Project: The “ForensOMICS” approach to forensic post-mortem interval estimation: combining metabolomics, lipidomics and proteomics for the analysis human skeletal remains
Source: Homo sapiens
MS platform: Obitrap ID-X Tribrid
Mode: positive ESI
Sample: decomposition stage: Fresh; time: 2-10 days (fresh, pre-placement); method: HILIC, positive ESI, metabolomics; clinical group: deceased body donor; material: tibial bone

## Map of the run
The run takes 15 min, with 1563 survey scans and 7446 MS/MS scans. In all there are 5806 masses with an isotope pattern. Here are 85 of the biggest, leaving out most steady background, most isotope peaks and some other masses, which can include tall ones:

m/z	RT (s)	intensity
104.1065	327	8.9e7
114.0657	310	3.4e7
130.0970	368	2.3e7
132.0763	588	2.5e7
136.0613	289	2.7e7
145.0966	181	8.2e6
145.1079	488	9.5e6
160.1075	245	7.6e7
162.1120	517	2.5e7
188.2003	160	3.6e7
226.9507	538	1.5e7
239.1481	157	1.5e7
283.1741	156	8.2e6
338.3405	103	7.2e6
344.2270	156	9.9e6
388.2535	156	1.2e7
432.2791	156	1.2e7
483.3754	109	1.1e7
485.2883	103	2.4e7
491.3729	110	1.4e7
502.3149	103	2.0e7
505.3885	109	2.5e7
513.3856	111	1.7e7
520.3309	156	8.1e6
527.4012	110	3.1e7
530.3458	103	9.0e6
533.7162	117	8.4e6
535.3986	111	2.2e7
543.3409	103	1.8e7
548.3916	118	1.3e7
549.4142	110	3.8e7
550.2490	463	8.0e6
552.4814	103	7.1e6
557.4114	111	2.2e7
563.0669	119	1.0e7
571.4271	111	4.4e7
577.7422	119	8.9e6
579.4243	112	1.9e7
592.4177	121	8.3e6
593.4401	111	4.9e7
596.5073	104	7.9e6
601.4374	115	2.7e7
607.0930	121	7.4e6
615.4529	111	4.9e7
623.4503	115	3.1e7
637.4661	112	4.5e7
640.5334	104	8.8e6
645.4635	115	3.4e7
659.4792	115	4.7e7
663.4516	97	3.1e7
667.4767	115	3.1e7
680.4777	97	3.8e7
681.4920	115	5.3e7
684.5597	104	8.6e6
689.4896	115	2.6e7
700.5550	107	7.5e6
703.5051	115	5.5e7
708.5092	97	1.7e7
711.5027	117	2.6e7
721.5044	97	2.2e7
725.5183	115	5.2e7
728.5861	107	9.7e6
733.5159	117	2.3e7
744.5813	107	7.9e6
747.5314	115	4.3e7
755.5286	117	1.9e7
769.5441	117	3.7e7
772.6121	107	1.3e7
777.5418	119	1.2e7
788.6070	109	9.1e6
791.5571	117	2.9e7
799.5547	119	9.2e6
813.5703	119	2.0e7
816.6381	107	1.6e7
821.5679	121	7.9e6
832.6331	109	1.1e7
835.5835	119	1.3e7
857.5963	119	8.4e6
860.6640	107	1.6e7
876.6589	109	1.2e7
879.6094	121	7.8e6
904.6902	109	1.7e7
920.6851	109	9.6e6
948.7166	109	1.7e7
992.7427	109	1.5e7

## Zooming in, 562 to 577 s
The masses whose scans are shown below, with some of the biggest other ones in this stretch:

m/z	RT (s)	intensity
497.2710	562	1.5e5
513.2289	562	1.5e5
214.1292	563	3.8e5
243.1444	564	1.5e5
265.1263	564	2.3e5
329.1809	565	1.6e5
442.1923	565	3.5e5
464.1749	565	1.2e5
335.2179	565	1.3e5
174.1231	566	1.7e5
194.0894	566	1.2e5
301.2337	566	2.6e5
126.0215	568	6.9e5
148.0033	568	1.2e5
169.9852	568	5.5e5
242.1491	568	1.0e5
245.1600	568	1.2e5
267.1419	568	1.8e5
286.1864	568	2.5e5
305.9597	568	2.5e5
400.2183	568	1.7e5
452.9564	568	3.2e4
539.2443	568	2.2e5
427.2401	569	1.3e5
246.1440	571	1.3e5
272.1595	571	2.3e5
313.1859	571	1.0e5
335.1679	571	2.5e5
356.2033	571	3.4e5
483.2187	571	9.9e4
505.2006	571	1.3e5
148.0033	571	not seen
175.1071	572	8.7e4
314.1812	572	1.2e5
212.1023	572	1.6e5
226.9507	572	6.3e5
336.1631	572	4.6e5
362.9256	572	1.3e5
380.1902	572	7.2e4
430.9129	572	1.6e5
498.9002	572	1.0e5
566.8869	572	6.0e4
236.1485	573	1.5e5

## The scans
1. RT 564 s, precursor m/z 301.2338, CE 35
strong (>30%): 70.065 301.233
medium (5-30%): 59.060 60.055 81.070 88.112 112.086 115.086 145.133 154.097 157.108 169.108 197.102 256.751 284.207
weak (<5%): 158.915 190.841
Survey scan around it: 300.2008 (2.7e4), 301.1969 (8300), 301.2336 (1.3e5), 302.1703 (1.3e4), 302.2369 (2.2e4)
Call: C13H29N6O2+; most likely C13H28N6O2 as [M+H]+. No structure assigned. Likely class: Carboxylic acids and derivatives.
Structure candidates for C13H28N6O2 [M+H]+, most likely first: 0.09 CC(C)CCNC(=O)CNC(=O)C(N)CCCN=C(N)N (in silico) | 0.08 CCC(C)CNC(=O)CNC(=O)C(N)CCCN=C(N)N (in silico) | 0.83 something else
Peaks: 301.233 precursor | 284.207 C13H26N5O2+ | 169.108 C7H13N4O+ | 157.108 C6H13N4O+ | 154.097 C7H12N3O+ | 145.133 C7H17N2O+ | 115.086 C5H11N2O+ | 112.086 C5H10N3+ | 88.112 C5H14N+ | 81.070 C6H9+ | 70.065 C4H8N+ | 59.060 C2H7N2+

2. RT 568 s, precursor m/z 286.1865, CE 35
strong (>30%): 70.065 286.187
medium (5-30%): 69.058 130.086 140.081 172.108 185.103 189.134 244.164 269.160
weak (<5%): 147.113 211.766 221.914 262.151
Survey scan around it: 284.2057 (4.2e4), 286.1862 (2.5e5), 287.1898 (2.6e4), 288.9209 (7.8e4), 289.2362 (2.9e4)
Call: C12H24N5O3+; most likely C12H23N5O3 as [M+H]+. No structure assigned. Likely class: Carboxylic acids and derivatives.
Peaks: 286.187 precursor | 269.160 C12H21N4O3+ | 244.164 C11H22N3O3+ | 189.134 C7H17N4O2+ | 185.103 C7H13N4O2+ | 172.108 C7H14N3O2+ | 147.113 C6H15N2O2+ | 140.081 C6H10N3O+ | 130.086 C6H12NO2+ | 70.065 C4H8N+

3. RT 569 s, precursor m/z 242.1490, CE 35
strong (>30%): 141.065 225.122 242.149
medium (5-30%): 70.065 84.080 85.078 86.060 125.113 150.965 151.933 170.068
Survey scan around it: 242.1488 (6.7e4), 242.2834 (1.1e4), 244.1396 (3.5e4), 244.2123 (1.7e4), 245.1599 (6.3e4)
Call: C11H20N3O3+; most likely C11H19N3O3 as [M+H]+. No structure assigned. Likely class: Carboxylic acids and derivatives.
Structure candidates for C11H19N3O3 [M+H]+, most likely first: 0.12 NCCCCC1NC(=O)C2CC(O)CN2C1=O (in silico) | 0.88 something else
Peaks: 242.149 precursor | 225.122 C11H17N2O3+ | 170.068 C7H10N2O3+• | 141.065 C6H9N2O2+ | 86.060 C4H8NO+ | 84.080 C5H10N+ | 70.065 C4H8N+

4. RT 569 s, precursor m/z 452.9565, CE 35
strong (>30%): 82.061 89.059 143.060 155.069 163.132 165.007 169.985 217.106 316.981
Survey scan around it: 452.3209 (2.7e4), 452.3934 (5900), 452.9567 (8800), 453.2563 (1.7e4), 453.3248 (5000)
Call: Likely inorganic or metal-containing ion. This scan alone may not settle the call. The spectrum may be mixed.

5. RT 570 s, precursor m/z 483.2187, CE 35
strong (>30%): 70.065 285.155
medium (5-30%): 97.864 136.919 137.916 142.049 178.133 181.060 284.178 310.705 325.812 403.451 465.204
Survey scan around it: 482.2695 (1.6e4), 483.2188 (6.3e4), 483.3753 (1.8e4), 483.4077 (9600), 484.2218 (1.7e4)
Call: No annotation.

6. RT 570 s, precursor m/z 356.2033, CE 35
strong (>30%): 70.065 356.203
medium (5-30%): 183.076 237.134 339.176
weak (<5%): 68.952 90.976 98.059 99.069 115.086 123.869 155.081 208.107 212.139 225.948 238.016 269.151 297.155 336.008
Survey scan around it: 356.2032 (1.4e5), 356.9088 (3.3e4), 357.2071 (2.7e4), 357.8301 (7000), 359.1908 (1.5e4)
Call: Ion formula probably C14H26N7O4+.
Structure candidates for C14H25N7O4 [M+H]+, most likely first: 0.08 N=C(N)NCCCC(NC(=O)C1CCCN1C=O)C(=O)NCC(N)=O (in silico) | 0.05 N=C(N)NCCCC(NC(=O)C1CCCN1C(=O)CNC=O)C(N)=O (in silico) | 0.87 something else
Peaks: 356.203 precursor | 339.176 C14H23N6O4+ | 237.134 C11H17N4O2+ | 212.139 C10H18N3O2+ | 208.107 C10H14N3O2+ | 183.076 C8H11N2O3+ | 155.081 C7H11N2O2+ | 115.086 C5H11N2O+ | 98.059 C5H8NO+ | 70.065 C4H8N+

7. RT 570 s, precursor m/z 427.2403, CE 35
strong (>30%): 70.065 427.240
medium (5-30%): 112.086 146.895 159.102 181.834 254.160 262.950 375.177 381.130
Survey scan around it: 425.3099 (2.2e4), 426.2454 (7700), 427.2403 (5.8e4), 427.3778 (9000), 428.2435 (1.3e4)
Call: No confident match or formula.

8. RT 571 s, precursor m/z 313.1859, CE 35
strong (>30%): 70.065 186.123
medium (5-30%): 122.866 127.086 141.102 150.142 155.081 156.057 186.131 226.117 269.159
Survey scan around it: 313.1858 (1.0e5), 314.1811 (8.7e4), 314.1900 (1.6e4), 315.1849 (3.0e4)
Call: C14H25N4O4+; most likely C14H24N4O4 as [M+H]+. No structure assigned.
Peaks: 269.159 C12H21N4O3+ | 226.117 C10H16N3O3+ | 186.123 C8H16N3O2+ | 156.057 C11H8O+• | 155.081 C7H11N2O2+ | 141.102 C7H13N2O+ | 127.086 C6H11N2O+ | 70.065 C4H8N+

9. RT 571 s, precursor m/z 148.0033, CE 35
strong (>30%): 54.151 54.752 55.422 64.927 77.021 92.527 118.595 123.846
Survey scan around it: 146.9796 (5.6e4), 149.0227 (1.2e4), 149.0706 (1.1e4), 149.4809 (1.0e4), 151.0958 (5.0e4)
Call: Composition C2H7NNaO3S+; not identified further. Another ion of the same compound would help confirm this. Some main peaks are unassigned, so the spectrum may be mixed.

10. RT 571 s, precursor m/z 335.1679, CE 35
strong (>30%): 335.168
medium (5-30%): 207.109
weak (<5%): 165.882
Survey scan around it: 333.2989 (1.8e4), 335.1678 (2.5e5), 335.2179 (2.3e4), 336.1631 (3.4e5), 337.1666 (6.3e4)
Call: Ion formula probably C14H24N4NaO4+. This scan alone may not settle the call.
Peaks: 335.168 precursor | 207.109 C9H16N2NaO2+

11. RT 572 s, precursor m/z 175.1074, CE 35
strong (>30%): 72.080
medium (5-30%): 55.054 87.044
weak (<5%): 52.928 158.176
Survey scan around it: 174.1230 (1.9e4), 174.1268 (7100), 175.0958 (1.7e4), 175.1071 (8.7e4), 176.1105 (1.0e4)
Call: [M+H]+ of C7H14N2O3; a weak lead is val-gly, CC(C)C(N)C(=O)NCC(=O)O or something close to it. Likely class: Carboxylic acids and derivatives.
Peaks: 87.044 C4H7O2+ | 72.080 C4H10N+ | 55.054 C4H7+

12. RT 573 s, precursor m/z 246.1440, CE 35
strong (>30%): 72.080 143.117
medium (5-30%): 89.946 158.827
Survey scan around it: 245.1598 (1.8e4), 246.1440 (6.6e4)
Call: C10H20N3O4+; most likely C10H19N3O4 as [M+H]+. No structure assigned.
Structure candidates for C10H19N3O4 [M+H]+, most likely first: 0.16 Ala-Val-Gly, CC(N)C(=O)NC(C(=O)NCC(=O)O)C(C)C | 0.84 something else
Peaks: 143.117 C7H15N2O+ | 72.080 C4H10N+

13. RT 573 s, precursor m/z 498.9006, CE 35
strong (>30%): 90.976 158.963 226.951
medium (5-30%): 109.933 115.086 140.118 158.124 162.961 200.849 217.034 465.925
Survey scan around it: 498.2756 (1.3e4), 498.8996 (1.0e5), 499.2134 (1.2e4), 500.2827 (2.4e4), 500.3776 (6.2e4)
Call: Likely salt cluster ion.

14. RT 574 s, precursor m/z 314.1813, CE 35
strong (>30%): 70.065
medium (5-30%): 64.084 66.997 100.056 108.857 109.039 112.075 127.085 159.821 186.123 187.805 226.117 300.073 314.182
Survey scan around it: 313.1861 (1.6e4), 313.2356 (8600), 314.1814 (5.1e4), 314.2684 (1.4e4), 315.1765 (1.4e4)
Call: C13H24N5O4+; most likely C13H23N5O4 as [M+H]+. No structure assigned. Likely class: Polypeptides. This scan alone may not settle the call.
Structure candidates for C13H23N5O4 [M+H]+, most likely first: 0.07 CC(N)C(=O)NCC(=O)N1CCCC1C(=O)NC(C)C(N)=O (in silico) | 0.06 CC(NC(=O)C1CCCN1C(=O)C(C)NC(=O)CN)C(N)=O (in silico) | 0.87 something else
Peaks: 314.182 precursor | 226.117 C10H16N3O3+ | 186.123 C8H16N3O2+ | 127.085 C6H11N2O+ | 112.075 C6H10NO+ | 109.039 C5H5N2O+ | 70.065 C4H8N+

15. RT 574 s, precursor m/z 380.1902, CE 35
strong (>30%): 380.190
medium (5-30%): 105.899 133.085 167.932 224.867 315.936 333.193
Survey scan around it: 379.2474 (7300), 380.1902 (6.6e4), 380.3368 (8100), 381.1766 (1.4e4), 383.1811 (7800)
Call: Ion formula probably C15H27N5NaO5+. Another ion of the same compound would help confirm this.

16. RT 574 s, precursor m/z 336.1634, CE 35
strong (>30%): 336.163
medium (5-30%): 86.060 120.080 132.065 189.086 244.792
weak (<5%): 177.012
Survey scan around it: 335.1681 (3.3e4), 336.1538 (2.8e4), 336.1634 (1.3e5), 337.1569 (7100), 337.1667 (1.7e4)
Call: Comes out with scan 14, and together they fit one molecule, C13H23N5O4, as [M+H]+ there and [M+Na]+ here. That would make the ion C13H23N5NaO4+.
Peaks: 336.163 precursor | 189.086 C7H13N2O4+ | 132.065 C5H10NO3+ | 120.080 C8H10N+ | 86.060 C4H8NO+

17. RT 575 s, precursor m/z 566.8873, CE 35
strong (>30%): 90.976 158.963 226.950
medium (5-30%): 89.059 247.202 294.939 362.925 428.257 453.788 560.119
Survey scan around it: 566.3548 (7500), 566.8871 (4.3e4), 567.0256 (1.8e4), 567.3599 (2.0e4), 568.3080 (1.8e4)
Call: Likely salt cluster ion. The spectrum may be mixed.

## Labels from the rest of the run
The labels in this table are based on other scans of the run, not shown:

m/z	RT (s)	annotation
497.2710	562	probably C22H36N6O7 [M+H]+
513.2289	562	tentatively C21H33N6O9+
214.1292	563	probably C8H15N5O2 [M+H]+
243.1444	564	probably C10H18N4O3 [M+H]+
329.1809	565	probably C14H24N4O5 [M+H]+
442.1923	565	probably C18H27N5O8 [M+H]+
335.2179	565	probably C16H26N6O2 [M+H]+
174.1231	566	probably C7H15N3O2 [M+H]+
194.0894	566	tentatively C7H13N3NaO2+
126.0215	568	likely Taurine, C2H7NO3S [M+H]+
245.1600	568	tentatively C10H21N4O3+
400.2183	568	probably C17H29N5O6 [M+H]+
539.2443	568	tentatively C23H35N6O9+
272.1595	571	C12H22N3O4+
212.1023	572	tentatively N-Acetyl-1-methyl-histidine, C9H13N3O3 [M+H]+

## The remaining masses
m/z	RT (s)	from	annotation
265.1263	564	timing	probably [M+Na]+ of the molecule that gives 243.1444 (C10H18N4O3)
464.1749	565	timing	probably [M+Na]+ of the molecule that gives 442.1923 (C18H27N5O8)
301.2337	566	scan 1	probably C13H28N6O2 [M+H]+
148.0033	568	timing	probably [M+Na]+ of the molecule that gives 126.0215 (likely Taurine)
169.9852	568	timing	probably [M+2Na-H]+ of the molecule that gives 126.0215 (likely Taurine)
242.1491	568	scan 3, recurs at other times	probably C11H19N3O3 [M+H]+ (perhaps background, or a peak's tail)
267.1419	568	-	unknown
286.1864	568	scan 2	probably C12H23N5O3 [M+H]+
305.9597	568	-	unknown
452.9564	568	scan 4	probably an inorganic or metal-containing ion
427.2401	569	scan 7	unknown
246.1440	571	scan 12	probably C10H19N3O4 [M+H]+
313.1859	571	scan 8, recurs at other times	probably C14H24N4O4 [M+H]+ (perhaps background, or a peak's tail)
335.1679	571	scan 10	tentatively C14H24N4NaO4+
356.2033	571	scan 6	tentatively C14H26N7O4+
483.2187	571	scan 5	unknown
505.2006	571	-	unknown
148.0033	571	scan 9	probably C2H7NNaO3S+ (the spectrum may be mixed) (not in the survey scan, so doubtful)
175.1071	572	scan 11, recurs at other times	tentatively val-gly or an isomer, C7H14N2O3 [M+H]+ (perhaps background, or a peak's tail)
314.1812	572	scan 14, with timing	probably [M+H]+ of the molecule that gives 336.1631 (C13H23N5O4)
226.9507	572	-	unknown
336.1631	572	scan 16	probably C13H23N5O4 [M+Na]+
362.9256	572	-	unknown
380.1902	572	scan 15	tentatively C15H27N5NaO5+
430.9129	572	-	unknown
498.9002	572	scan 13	probably a salt cluster ion
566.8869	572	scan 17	probably a salt cluster ion
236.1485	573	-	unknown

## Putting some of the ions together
- At 564 s, 2 masses probably come from one molecule, C10H18N4O3: 243.1444 [M+H]+ and 265.1263 [M+Na]+.
- At 565 s, 2 masses probably come from one molecule, C18H27N5O8: 442.1923 [M+H]+ and 464.1749 [M+Na]+.
- At 568 s, 3 masses probably come from one molecule, likely Taurine (C2H7NO3S): 126.0215 [M+H]+, 148.0033 [M+Na]+ and 169.9852 [M+2Na-H]+.
- At 572 s, 2 masses probably come from one molecule, C13H23N5O4: 336.1631 [M+Na]+ and 314.1812 [M+H]+.